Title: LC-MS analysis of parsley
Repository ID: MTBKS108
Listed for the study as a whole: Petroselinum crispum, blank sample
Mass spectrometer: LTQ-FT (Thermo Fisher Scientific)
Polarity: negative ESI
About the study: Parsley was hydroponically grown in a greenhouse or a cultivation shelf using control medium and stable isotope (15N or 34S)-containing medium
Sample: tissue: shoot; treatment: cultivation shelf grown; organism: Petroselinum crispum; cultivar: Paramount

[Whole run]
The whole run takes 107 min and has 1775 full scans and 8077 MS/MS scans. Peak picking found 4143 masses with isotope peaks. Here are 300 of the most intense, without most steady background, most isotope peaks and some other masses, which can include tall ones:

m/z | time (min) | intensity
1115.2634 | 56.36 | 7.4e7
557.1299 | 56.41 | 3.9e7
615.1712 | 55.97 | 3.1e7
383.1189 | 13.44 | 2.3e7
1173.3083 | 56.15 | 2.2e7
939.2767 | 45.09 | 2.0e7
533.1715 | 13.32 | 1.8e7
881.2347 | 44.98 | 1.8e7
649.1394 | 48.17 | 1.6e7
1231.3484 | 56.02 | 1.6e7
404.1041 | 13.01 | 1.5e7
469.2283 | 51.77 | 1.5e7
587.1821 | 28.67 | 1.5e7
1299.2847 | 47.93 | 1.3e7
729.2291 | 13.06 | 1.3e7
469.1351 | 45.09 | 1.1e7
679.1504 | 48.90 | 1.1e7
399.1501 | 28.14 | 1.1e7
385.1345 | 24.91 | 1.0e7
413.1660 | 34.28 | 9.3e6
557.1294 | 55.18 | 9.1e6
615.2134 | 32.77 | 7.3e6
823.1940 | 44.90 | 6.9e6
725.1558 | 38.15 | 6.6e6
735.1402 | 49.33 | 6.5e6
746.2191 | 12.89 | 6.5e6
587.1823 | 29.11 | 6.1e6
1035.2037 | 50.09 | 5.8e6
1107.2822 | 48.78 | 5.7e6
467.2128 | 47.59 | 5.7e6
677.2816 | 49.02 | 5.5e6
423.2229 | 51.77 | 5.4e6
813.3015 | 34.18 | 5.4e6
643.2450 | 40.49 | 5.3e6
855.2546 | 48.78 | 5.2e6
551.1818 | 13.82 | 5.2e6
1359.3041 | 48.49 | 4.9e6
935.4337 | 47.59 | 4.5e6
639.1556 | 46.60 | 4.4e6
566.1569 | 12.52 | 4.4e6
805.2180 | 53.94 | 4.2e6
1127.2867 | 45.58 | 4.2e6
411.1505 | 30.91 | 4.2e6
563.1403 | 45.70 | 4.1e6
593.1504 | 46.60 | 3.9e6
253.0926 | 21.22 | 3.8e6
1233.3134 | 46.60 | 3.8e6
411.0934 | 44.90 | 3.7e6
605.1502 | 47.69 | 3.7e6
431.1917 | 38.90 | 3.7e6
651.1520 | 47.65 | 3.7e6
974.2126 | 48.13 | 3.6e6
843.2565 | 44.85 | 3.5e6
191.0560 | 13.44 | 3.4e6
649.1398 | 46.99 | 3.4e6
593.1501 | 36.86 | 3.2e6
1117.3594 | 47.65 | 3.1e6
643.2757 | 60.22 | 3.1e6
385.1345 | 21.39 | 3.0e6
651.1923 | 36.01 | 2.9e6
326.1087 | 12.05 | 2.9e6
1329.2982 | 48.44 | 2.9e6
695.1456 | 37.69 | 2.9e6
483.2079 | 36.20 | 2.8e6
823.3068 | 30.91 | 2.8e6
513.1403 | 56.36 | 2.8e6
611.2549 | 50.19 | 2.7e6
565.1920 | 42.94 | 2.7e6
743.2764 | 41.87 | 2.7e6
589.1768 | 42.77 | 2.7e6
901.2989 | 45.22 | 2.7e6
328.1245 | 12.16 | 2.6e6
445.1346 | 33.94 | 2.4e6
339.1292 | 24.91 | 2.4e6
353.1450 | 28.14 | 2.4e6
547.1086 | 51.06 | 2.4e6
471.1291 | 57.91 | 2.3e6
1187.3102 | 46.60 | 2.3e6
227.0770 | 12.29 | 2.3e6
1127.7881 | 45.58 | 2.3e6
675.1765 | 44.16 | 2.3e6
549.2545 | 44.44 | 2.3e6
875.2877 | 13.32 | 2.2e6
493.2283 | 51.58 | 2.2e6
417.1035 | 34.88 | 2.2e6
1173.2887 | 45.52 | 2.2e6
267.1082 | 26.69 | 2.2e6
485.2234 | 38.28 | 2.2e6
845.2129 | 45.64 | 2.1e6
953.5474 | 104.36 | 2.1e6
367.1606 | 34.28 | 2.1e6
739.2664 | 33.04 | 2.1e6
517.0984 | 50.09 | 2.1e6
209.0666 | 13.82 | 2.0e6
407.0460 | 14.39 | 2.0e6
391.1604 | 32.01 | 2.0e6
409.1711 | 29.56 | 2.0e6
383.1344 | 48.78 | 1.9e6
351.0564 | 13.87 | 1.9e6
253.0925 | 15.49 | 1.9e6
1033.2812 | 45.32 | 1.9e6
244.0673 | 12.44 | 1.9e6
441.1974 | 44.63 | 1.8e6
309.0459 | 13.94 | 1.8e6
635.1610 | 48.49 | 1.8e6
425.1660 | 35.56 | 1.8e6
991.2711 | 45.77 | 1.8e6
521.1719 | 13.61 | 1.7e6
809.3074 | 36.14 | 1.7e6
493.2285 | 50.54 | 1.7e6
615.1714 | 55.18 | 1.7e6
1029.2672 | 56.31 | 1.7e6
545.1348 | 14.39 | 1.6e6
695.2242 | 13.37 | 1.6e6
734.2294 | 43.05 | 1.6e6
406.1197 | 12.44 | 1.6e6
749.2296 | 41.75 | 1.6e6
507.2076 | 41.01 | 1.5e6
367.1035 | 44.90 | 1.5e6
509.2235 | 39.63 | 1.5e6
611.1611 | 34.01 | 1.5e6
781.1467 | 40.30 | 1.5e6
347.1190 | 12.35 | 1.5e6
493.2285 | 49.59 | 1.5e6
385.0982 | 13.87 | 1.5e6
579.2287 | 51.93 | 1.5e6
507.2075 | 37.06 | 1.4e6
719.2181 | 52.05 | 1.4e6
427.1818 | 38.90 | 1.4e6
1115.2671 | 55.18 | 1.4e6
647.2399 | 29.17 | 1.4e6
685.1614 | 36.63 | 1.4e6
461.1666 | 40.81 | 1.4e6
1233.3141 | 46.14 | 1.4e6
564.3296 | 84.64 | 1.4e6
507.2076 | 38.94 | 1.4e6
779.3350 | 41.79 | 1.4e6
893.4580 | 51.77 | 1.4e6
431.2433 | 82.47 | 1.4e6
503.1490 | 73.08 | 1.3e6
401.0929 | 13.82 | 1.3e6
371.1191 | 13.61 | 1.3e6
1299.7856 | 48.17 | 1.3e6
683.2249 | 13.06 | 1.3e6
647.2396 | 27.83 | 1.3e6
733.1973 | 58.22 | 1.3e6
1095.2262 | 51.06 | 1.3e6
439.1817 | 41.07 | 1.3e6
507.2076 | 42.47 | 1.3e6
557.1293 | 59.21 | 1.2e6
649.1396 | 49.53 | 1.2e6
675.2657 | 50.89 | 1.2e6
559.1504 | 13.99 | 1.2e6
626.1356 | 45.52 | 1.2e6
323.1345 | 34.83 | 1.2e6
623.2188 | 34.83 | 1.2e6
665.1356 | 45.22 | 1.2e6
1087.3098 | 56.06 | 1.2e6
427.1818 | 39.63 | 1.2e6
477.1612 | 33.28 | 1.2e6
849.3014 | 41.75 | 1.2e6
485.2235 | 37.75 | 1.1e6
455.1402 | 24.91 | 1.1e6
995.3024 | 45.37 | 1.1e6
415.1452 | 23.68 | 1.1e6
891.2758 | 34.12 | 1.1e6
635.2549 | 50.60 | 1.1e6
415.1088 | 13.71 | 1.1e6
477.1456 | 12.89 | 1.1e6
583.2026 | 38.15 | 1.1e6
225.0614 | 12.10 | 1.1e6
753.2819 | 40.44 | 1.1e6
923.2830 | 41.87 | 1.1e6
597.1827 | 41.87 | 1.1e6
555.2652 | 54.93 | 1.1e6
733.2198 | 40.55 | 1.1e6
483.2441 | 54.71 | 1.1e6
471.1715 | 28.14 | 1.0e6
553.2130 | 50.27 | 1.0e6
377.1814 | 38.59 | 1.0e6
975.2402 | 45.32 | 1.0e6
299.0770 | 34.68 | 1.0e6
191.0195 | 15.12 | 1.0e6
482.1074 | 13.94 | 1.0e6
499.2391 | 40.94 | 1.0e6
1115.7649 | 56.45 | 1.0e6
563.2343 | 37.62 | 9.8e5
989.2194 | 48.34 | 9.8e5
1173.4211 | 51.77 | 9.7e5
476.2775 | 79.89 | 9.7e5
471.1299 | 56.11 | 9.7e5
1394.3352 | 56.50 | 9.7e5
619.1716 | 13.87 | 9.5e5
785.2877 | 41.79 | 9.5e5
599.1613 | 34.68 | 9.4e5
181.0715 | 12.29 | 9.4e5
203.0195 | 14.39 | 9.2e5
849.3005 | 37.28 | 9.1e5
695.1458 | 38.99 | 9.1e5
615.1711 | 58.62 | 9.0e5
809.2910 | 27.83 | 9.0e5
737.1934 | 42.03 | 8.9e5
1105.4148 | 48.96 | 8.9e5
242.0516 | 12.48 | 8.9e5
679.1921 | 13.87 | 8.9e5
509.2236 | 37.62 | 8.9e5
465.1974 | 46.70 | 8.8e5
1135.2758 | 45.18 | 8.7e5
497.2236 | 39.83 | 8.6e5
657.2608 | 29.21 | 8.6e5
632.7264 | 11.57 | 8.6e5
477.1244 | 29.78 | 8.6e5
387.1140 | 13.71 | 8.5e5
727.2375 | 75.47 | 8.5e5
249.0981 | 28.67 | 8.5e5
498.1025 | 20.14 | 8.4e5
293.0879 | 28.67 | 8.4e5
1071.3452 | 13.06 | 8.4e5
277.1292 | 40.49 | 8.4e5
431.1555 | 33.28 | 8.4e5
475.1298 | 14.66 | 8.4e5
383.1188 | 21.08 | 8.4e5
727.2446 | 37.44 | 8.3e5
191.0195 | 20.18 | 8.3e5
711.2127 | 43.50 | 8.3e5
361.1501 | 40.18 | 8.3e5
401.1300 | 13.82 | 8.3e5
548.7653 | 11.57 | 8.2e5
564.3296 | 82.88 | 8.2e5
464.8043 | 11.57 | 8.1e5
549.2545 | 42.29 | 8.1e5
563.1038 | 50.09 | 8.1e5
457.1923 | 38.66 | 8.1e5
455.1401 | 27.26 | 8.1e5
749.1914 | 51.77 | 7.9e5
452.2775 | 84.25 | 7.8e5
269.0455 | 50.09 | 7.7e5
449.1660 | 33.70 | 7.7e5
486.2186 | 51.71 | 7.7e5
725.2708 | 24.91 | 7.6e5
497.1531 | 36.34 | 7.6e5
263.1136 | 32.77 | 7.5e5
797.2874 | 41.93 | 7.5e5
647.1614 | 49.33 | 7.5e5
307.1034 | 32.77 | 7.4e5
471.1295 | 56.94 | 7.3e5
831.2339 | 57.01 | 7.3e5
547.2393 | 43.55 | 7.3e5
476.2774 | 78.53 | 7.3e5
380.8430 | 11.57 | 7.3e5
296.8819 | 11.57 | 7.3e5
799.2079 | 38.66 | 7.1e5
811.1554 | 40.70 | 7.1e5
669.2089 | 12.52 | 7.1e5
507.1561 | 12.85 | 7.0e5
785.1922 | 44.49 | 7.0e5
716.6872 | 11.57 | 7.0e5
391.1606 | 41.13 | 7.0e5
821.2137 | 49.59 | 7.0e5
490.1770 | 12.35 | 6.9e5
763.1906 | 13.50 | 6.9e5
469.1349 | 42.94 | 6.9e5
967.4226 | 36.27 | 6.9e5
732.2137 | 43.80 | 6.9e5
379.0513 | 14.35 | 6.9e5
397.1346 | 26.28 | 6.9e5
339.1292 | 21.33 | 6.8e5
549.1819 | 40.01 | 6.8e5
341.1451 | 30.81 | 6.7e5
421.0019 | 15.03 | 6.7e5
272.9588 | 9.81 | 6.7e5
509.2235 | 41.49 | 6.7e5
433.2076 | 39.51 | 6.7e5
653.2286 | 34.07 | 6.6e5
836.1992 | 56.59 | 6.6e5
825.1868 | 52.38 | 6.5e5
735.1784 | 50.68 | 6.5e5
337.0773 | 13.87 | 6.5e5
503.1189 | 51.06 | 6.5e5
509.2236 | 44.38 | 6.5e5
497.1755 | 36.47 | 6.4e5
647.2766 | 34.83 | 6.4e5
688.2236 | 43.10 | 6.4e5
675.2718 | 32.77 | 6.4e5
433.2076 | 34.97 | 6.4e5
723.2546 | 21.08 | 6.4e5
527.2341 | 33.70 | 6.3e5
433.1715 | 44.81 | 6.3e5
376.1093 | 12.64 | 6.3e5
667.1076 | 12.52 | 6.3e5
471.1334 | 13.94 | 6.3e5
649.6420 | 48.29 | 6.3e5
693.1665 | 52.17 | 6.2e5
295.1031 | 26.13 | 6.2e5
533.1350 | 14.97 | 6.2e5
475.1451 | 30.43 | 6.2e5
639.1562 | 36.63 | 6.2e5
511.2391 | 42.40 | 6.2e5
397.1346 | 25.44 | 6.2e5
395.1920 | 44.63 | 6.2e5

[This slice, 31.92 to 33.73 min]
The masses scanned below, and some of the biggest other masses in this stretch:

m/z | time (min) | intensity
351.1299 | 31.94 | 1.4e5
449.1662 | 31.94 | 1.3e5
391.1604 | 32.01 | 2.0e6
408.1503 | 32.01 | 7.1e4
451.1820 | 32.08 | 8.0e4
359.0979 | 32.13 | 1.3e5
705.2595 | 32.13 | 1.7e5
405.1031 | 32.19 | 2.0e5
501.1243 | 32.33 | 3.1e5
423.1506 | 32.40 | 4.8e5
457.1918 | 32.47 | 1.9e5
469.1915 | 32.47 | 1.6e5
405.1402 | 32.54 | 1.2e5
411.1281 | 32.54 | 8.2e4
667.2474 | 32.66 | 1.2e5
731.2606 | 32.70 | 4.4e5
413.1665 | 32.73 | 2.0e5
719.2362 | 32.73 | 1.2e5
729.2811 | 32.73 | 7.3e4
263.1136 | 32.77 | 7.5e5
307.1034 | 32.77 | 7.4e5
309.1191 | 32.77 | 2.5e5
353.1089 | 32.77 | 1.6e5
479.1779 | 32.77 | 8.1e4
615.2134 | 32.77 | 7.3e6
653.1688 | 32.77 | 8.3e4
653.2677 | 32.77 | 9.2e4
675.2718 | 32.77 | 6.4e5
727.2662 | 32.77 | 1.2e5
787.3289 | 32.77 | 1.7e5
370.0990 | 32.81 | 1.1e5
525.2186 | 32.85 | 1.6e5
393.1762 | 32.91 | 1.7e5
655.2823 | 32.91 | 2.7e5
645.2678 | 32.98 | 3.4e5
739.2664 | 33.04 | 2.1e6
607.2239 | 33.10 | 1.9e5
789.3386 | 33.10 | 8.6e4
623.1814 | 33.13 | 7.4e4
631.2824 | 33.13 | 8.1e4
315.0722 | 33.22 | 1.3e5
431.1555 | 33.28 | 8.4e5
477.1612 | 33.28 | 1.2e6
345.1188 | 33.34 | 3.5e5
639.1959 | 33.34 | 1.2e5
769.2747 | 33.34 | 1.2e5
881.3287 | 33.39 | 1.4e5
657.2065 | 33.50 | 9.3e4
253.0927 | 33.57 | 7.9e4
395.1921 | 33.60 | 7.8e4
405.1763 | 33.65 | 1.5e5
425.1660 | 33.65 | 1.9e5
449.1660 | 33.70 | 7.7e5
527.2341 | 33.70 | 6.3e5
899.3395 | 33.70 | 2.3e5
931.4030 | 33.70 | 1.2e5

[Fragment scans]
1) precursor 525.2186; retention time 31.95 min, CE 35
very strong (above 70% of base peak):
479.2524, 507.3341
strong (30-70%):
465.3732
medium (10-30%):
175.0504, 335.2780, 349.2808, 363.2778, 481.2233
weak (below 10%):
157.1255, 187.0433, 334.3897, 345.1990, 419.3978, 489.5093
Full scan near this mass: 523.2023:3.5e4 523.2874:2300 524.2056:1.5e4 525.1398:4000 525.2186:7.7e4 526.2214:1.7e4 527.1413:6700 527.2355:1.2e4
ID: Best ion formula, uncertain: C22H37O14-. A better scan would help confirm this. Some main peaks are unassigned, so the spectrum may be mixed.

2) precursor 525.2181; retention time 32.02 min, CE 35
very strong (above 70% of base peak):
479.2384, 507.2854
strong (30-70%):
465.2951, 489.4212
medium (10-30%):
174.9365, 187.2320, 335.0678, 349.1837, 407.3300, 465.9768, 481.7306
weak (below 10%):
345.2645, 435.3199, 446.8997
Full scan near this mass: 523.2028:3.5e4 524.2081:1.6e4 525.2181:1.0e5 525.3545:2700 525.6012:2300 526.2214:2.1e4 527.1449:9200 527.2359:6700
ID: Best ion formula, uncertain: C22H37O14-. A better scan would help confirm this. Some main peaks are unassigned, so the spectrum may be mixed.

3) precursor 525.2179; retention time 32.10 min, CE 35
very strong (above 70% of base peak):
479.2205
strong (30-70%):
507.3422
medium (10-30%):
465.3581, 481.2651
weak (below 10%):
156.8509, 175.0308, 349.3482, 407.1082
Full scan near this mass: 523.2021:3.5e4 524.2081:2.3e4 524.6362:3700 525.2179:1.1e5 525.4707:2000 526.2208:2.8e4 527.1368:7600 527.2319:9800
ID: Best ion formula, uncertain: C22H37O14-. A better scan would help confirm this. Some main peaks are unassigned, so the spectrum may be mixed.

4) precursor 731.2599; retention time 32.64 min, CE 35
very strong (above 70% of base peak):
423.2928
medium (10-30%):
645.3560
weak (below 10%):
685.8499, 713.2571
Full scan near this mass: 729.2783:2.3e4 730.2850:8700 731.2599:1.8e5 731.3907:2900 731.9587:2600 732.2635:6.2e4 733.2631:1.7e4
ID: Ranked ion formulas (unconfirmed): C34H43N4O12S-, score 0.11.

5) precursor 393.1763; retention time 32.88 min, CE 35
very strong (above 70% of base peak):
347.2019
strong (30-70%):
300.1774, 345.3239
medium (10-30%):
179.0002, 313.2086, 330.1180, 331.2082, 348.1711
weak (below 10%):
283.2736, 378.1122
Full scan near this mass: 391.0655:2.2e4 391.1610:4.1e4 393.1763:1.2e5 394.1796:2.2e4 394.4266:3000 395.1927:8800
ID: Best ion formula, uncertain: C17H29O10-. A better scan would help confirm this. Some main peaks are unassigned, so the spectrum may be mixed.

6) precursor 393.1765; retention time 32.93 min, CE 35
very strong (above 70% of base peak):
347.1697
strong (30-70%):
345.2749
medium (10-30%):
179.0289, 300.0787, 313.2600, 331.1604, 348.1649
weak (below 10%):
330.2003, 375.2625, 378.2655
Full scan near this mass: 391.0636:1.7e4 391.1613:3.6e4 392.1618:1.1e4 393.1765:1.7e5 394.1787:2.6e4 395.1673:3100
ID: Best ion formula, uncertain: C17H29O10-. Some main peaks are unassigned, so the spectrum may be mixed.

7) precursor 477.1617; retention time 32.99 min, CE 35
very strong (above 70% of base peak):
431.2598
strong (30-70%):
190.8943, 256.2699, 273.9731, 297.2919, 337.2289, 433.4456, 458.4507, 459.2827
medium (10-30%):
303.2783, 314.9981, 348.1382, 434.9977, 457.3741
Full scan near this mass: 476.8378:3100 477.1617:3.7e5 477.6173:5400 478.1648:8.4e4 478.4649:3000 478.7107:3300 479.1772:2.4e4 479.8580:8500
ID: Best ion formula, uncertain: C20H29O13-. Another ion of the same compound would help confirm this. Some main peaks are unassigned, so the spectrum may be mixed.

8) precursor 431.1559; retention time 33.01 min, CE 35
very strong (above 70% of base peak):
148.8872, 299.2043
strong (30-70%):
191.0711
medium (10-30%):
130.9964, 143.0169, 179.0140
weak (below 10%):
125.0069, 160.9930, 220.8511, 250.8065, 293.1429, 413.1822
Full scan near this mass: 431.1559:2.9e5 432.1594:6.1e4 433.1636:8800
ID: Ion formula C19H27O11-; adduct and structure open. A better scan would help confirm this. Some main peaks are unassigned, so the spectrum may be mixed.

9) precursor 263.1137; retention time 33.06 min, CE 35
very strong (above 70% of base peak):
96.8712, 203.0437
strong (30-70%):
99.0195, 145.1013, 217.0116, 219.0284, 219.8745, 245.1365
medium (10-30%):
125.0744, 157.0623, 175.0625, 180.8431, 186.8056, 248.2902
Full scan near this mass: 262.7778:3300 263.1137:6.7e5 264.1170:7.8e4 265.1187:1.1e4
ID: No annotation.

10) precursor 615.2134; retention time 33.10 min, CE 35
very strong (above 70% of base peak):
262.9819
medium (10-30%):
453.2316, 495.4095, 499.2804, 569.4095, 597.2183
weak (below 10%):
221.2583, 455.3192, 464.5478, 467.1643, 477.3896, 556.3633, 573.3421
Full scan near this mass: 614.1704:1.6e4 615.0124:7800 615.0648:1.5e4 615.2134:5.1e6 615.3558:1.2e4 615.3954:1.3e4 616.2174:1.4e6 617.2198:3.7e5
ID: Ranked ion formulas (unconfirmed): C29H35N4O9S-, score 0.09.

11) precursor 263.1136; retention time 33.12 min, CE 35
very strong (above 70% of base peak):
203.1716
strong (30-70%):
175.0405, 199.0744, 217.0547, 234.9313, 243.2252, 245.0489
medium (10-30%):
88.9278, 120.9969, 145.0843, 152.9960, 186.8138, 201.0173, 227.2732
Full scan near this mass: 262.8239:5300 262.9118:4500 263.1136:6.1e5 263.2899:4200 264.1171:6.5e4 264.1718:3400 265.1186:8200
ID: Best ion formula, uncertain: C11H19O7-. A better scan would help confirm this. Some main peaks are unassigned, so the spectrum may be mixed.

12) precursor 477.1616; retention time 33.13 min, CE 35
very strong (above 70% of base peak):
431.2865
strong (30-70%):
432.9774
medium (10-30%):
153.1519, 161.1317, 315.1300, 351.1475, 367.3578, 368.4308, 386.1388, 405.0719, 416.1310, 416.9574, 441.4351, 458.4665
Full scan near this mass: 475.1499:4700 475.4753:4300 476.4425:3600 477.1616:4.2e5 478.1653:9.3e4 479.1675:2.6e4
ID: Best ion formula, uncertain: C20H29O13-. Another ion of the same compound would help confirm this. Some main peaks are unassigned, so the spectrum may be mixed.

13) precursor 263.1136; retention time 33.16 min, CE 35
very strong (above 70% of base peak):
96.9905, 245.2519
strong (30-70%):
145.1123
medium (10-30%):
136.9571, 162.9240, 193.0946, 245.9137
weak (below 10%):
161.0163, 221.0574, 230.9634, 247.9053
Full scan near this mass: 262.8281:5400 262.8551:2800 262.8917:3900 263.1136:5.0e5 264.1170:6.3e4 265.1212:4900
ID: Best ion formula, uncertain: C11H19O7-. A better scan would help confirm this. Some main peaks are unassigned, so the spectrum may be mixed.

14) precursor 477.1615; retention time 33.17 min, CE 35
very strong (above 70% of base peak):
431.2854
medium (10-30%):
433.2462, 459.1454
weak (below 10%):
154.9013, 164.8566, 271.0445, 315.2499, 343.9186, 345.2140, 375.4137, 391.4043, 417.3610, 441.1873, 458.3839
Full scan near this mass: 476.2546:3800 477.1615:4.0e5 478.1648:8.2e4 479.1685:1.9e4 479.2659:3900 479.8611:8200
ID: Best ion formula, uncertain: C20H29O13-. Some main peaks are unassigned, so the spectrum may be mixed.

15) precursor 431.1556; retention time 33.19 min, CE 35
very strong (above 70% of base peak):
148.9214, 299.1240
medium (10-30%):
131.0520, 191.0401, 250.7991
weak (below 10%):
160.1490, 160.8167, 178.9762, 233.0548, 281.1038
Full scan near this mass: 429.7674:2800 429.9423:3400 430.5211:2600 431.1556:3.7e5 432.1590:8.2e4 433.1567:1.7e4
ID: Ion formula C19H27O11-; adduct and structure open. A better scan would help confirm this. Some main peaks are unassigned, so the spectrum may be mixed.

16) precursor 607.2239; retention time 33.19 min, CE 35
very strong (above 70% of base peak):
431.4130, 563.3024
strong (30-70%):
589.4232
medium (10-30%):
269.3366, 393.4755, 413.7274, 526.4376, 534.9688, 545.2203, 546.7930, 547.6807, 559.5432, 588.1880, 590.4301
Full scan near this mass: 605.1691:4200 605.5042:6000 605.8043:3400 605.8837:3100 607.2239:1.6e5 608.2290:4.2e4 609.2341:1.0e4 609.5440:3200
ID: Best ion formula, uncertain: C26H39O16-. Some main peaks are unassigned, so the spectrum may be mixed.

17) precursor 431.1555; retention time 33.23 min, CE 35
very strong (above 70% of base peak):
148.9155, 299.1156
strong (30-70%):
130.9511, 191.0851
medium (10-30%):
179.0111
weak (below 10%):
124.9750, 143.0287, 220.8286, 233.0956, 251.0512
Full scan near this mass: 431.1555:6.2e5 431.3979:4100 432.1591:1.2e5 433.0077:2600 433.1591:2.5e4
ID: Ion formula C19H27O11-; adduct and structure open. A better scan would help confirm this. Some main peaks are unassigned, so the spectrum may be mixed.

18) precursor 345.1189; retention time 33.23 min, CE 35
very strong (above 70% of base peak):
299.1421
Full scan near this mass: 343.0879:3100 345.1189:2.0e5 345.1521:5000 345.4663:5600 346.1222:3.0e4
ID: Ion formula C15H21O9-; adduct and structure open. A better scan would help confirm this. Some main peaks are unassigned, so the spectrum may be mixed.

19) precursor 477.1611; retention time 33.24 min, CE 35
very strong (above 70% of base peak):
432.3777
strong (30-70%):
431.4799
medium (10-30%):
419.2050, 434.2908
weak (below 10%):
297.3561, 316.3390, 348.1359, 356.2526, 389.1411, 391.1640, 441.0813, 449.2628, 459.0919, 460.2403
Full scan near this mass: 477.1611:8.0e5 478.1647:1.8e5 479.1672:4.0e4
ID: Best ion formula, uncertain: C20H29O13-. Another ion of the same compound would help confirm this. Some main peaks are unassigned, so the spectrum may be mixed.

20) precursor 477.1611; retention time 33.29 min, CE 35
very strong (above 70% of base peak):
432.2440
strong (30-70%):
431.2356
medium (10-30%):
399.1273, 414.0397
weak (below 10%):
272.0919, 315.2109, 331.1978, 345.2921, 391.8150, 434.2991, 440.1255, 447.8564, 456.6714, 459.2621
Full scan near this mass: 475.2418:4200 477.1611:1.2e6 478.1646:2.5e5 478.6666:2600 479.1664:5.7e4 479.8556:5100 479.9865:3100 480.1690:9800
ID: Best ion formula, uncertain: C20H29O13-. Some main peaks are unassigned, so the spectrum may be mixed.

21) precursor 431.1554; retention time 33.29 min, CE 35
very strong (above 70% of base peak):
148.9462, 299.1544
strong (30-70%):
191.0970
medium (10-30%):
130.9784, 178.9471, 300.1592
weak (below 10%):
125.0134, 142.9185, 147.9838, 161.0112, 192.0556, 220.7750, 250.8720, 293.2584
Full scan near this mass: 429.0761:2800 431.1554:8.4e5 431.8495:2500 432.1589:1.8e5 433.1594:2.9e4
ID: Ion formula C19H27O11-; adduct and structure open. A better scan would help confirm this. Some main peaks are unassigned, so the spectrum may be mixed.

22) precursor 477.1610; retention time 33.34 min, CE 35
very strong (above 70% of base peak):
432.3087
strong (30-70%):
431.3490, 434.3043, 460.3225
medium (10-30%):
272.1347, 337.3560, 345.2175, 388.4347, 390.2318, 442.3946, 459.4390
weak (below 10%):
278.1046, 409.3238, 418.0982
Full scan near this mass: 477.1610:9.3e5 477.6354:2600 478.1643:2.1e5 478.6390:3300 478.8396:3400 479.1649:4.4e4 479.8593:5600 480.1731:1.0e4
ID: Best ion formula, uncertain: C20H29O13-. Another ion of the same compound would help confirm this. Some main peaks are unassigned, so the spectrum may be mixed.

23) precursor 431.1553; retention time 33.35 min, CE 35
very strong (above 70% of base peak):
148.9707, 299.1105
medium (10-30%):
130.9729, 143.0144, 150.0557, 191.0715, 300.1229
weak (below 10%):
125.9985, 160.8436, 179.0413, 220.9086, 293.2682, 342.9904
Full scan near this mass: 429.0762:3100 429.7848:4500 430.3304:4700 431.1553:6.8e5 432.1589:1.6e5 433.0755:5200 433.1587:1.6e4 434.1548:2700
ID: Ion formula C19H27O11-; adduct and structure open. A better scan would help confirm this. Some main peaks are unassigned, so the spectrum may be mixed.

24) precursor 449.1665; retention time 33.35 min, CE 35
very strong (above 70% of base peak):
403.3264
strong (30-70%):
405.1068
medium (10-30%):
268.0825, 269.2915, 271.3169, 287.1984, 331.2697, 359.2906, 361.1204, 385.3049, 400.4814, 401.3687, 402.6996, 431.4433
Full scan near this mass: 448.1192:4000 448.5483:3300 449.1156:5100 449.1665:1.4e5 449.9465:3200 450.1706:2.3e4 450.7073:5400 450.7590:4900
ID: Best ion formula, uncertain: C19H29O12-. A better scan would help confirm this. Some main peaks are unassigned, so the spectrum may be mixed.

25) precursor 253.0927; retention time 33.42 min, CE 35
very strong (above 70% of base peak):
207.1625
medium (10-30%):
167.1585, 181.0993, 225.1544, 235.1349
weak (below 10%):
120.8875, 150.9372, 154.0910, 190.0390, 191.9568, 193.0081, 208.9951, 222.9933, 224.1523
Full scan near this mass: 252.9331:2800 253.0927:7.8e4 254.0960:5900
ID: Best ion formula, uncertain: C9H17O8-. A better scan would help confirm this. Some main peaks are unassigned, so the spectrum may be mixed.

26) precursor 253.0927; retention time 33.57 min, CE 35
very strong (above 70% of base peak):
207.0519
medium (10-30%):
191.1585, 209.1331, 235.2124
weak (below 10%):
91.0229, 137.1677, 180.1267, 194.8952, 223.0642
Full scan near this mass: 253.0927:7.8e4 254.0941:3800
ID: Best ion formula, uncertain: C9H17O8-.
Assigned peaks:
  207.0519: C7H11O7-

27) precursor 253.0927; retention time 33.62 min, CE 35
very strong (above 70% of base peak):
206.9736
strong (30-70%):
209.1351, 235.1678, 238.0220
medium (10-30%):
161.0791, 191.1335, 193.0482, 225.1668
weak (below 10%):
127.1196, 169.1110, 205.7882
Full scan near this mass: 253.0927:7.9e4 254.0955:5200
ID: Best ion formula, uncertain: C9H17O8-. Some main peaks are unassigned, so the spectrum may be mixed.

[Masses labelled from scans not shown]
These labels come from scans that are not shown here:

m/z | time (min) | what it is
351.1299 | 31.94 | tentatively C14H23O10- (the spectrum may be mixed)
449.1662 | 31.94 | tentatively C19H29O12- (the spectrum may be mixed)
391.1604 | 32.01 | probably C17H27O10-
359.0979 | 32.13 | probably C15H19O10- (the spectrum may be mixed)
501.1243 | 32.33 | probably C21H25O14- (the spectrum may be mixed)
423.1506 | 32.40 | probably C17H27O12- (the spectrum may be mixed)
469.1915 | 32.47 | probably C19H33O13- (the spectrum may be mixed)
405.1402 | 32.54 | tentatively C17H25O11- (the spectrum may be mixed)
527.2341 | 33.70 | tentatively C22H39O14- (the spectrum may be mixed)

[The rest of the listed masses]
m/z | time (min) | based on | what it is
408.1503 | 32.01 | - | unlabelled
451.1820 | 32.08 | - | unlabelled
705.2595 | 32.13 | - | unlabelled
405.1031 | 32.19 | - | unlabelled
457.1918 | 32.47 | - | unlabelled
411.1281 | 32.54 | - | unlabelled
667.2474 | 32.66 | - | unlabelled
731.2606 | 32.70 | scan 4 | unlabelled
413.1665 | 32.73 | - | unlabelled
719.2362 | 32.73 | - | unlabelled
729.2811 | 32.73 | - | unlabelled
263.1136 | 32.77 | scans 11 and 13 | tentatively C11H19O7- (the spectrum may be mixed)
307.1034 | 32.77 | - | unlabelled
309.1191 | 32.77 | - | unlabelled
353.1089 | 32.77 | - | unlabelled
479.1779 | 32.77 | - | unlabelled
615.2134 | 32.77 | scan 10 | unlabelled
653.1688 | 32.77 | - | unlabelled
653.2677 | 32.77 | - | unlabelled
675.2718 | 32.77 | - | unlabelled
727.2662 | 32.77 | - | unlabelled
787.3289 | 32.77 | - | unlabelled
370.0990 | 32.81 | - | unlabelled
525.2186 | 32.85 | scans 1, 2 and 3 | tentatively C22H37O14- (the spectrum may be mixed)
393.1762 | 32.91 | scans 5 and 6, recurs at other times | tentatively C17H29O10- (the spectrum may be mixed) (perhaps background, or a peak's tail)
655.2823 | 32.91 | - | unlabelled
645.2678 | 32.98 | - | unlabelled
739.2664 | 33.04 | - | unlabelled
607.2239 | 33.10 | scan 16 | tentatively C26H39O16- (the spectrum may be mixed)
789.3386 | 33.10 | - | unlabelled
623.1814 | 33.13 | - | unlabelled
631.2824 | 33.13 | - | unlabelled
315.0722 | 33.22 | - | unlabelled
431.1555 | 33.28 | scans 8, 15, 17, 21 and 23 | probably C19H27O11- (the spectrum may be mixed)
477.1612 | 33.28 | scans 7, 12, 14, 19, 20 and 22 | tentatively C20H29O13- (the spectrum may be mixed)
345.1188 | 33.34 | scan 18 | probably C15H21O9- (the spectrum may be mixed)
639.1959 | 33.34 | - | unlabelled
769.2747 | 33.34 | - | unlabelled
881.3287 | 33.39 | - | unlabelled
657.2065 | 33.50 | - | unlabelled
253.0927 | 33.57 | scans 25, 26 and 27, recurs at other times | tentatively C9H17O8- (the spectrum may be mixed) (perhaps background, or a peak's tail)
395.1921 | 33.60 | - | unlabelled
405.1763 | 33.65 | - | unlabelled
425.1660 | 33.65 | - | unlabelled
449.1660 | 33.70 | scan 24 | tentatively C19H29O12- (the spectrum may be mixed)
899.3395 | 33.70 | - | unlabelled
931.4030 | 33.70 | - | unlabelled